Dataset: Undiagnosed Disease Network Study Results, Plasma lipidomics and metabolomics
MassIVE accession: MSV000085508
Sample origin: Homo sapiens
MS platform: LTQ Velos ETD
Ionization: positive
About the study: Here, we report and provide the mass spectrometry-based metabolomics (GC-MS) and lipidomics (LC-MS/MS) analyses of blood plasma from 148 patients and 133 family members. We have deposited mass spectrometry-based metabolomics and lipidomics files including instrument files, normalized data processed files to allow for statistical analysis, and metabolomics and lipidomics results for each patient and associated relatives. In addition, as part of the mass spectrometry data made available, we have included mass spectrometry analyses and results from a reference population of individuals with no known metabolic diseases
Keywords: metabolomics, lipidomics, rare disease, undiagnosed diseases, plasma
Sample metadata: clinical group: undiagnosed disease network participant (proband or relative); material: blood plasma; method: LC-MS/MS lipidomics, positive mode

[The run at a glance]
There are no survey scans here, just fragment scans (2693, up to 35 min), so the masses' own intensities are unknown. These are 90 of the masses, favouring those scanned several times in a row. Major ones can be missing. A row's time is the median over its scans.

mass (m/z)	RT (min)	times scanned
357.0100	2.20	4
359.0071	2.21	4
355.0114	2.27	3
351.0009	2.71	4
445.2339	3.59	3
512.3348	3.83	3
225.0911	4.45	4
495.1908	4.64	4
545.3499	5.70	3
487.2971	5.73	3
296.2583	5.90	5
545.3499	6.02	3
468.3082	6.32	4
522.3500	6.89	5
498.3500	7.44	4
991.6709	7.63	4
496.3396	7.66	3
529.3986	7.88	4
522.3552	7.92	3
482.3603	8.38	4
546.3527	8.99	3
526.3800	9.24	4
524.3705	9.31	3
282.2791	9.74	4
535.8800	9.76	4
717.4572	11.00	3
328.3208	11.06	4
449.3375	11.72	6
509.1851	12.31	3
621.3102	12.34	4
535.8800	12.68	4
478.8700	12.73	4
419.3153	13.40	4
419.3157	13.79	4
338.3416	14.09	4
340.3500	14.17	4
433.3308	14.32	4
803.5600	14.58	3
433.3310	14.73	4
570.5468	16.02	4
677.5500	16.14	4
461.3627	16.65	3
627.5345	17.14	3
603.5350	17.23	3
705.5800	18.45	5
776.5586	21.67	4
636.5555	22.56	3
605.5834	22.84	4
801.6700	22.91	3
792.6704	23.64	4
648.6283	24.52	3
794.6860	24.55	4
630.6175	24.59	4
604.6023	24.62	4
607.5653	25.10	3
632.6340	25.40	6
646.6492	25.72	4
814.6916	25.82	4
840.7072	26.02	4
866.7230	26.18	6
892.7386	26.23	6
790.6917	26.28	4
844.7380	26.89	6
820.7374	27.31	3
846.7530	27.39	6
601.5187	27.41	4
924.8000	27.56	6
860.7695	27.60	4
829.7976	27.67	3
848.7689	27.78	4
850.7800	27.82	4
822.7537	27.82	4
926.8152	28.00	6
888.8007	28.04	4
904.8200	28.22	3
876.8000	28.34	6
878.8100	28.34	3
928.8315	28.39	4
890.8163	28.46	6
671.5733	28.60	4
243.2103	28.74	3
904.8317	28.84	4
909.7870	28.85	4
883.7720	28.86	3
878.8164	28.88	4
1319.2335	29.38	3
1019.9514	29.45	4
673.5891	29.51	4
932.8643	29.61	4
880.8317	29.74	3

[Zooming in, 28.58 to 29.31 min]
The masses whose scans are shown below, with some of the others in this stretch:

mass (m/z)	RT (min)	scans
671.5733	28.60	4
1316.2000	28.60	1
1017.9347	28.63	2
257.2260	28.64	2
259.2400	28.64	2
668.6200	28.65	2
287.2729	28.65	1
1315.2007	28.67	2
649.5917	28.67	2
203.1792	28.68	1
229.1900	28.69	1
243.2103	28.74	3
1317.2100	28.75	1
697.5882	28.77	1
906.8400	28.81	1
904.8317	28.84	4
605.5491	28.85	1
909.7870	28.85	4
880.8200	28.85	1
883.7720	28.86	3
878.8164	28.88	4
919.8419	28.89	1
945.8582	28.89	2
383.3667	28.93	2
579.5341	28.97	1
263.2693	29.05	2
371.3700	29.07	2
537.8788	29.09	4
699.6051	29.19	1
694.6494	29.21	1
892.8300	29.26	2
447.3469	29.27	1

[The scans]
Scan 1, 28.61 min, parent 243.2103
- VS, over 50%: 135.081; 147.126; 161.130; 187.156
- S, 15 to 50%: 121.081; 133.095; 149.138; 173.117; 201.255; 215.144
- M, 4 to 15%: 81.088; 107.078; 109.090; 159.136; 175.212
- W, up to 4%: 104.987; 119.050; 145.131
Ion formula C18H27+; adduct and structure open. A better scan would help confirm this. Much of the strong signal is not assigned to this ion.

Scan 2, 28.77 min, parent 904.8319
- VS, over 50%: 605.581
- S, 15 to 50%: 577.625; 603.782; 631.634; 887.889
Best ion formula, uncertain: C57H110NO6+.

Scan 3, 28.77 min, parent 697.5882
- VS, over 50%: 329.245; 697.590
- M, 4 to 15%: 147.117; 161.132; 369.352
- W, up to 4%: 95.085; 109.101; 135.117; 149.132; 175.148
Ion C47H78NaO2+, likely [M+Na]+ of C47H78O2; structure open. Confidence 0.95. Likely class: Steroids and steroid derivatives.
Assigned peaks: 147.117 C11H15+; 161.132 C12H17+; 329.245 C20H34NaO2+; 369.352 C27H45+; 697.590 precursor

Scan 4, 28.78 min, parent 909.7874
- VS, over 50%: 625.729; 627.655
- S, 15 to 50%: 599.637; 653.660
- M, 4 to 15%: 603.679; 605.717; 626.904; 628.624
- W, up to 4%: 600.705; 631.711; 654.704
Ion formula C57H106NaO6+; adduct and structure open. A better scan would help confirm this.

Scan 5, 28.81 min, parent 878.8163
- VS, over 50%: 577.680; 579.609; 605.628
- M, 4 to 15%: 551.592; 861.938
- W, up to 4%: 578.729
Best ion formula, uncertain: C55H108NO6+.

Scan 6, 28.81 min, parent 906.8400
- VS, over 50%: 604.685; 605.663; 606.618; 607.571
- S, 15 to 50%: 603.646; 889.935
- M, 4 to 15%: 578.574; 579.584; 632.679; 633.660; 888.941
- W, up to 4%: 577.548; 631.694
Best ion formula, uncertain: C57H110NO6+. What was isolated is the M+2 isotope of that ion.

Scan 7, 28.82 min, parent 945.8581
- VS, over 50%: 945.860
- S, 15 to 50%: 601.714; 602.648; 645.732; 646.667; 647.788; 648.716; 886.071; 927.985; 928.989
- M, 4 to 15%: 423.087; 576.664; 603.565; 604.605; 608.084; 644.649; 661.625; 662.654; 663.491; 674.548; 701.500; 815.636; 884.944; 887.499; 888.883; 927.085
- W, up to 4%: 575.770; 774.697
Best ion formula, uncertain: C59H113N2O6+. This ion alone may not settle the call.

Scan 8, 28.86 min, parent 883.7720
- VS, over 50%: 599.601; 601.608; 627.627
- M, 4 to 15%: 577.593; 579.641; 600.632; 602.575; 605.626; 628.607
Ion formula C55H104NaO6+; adduct and structure open. A better scan would help confirm this.

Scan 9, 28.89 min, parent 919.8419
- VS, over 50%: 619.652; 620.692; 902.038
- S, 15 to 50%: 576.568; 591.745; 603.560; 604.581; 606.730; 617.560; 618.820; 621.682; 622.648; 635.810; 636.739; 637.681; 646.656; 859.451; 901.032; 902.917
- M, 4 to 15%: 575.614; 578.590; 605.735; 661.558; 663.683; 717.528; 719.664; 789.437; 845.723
Best ion formula, uncertain: C57H111N2O6+. This ion alone may not settle the call.

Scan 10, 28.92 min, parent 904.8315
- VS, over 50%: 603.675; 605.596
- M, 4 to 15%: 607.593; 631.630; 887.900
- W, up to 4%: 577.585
Best ion formula, uncertain: C57H110NO6+.

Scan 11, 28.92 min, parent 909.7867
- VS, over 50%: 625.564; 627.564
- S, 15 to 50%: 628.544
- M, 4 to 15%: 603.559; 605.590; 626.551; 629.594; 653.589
Ion formula C57H106NaO6+; adduct and structure open. A better scan would help confirm this.

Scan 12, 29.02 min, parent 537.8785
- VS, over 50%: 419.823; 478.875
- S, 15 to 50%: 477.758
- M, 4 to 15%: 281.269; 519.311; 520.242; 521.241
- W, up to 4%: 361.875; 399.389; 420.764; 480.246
Likely inorganic or metal-containing ion. A better scan would help confirm this. Confidence 0.75.

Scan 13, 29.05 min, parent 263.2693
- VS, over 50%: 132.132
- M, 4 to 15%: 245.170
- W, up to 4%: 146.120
Best ion formula, uncertain: C14H35N2O2+. A better scan would help confirm this. Much of the strong signal is not assigned to this ion.

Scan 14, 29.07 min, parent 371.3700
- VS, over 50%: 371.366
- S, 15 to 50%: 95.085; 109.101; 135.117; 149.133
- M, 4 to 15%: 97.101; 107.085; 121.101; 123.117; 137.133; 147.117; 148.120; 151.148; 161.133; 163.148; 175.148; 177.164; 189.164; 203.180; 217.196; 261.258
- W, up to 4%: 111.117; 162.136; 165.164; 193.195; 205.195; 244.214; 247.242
Small ions: 165.164 C12H21+, 163.148 C12H19+, 161.133 C12H17+, 151.148 C11H19+, 149.133 C11H17+, 147.117 C11H15+, 137.133 C10H17+, 135.117 C10H15+, 123.117 C9H15+, 121.101 C9H13+, 111.117 C8H15+, 109.101 C8H13+, 107.085 C8H11+, 97.101 C7H13+, 95.085 C7H11+. Candidate ion formulas, none certain: C24H51S+, score 0.30.

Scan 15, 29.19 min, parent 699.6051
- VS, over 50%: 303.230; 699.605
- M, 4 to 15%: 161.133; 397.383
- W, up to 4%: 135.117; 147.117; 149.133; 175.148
Likely SE 29:1/18:2, CCCCCC=CCC=CCCCCCCCC(=O)OC1CCC2(C)C(=CCC3C2CCC2(C)C(C(C)CCC(CC)C(C)C)CCC32)C1 or a close isomer (C47H80O2, [M+Na]+). Confidence 0.79.
Assigned peaks: 161.133 C12H17+; 303.230 C18H32NaO2+; 397.383 C29H49+; 699.605 precursor

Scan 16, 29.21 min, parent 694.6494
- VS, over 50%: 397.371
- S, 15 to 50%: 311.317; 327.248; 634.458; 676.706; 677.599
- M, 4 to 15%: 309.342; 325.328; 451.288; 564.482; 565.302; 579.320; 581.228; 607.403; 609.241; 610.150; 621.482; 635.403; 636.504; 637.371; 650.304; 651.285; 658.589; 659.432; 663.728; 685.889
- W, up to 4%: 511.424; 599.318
Appears at about the same time as scan 15, and the two masses fit one molecule, C47H80O2, as [M+Na]+ there and [M+NH4]+ here. So this ion is probably C47H84NO2+.

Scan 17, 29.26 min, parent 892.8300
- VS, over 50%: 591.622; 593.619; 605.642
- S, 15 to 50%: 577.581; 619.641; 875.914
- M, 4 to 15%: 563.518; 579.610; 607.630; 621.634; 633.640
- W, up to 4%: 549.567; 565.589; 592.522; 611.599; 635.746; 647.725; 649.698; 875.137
Best ion formula, uncertain: C56H110NO6+.

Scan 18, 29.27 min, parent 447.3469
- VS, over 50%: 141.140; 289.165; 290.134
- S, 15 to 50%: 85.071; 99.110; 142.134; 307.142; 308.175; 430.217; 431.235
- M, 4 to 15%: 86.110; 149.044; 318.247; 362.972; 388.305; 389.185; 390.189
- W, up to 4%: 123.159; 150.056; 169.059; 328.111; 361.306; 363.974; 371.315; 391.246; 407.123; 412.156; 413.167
Best ion formula, uncertain: C28H47O4+. A better scan would help confirm this. Much of the strong signal is not assigned to this ion.

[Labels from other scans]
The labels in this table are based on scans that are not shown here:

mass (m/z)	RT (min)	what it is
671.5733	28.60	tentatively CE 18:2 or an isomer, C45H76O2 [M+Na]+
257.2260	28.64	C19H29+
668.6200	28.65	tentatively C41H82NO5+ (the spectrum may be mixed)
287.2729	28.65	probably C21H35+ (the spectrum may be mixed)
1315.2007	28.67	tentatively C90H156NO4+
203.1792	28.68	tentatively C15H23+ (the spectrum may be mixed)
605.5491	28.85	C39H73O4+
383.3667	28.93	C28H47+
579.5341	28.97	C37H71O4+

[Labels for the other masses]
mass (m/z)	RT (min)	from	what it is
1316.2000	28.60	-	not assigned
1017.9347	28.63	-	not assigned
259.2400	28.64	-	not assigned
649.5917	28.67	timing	probably [M+H]+ of the molecule that gives 671.5733 (tentatively CE 18:2 or an isomer)
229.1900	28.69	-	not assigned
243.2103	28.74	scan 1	probably C18H27+ (the spectrum may be mixed)
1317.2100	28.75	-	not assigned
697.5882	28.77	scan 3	probably C47H78O2 [M+Na]+
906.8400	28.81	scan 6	perhaps an isotope peak of C57H110NO6+
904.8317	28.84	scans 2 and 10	tentatively C57H110NO6+
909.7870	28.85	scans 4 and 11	probably C57H106NaO6+
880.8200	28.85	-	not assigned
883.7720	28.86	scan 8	probably C55H104NaO6+
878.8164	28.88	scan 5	tentatively C55H108NO6+
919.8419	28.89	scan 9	tentatively C57H111N2O6+
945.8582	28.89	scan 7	tentatively C59H113N2O6+
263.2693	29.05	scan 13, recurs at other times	tentatively C14H35N2O2+ (the spectrum may be mixed) (perhaps background, or a peak's tail)
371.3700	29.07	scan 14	not assigned
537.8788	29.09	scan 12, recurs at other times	probably an inorganic or metal-containing ion (perhaps background, or a peak's tail)
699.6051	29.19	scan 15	likely SE 29:1/18:2 or an isomer, C47H80O2 [M+Na]+
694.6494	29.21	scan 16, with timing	probably [M+NH4]+ of the molecule that gives 699.6051 (likely SE 29:1/18:2 or an isomer)
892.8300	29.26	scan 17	tentatively C56H110NO6+
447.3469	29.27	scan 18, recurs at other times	tentatively C28H47O4+ (the spectrum may be mixed) (perhaps background, or a peak's tail)

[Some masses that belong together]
- At 28.60 min, 2 masses probably come from one molecule, tentatively CE 18:2 or an isomer (C45H76O2): 671.5733 [M+Na]+ and 649.5917 [M+H]+.
- At 29.19 min, 2 masses probably come from one molecule, likely SE 29:1/18:2 or an isomer (C47H80O2): 699.6051 [M+Na]+ and 694.6494 [M+NH4]+.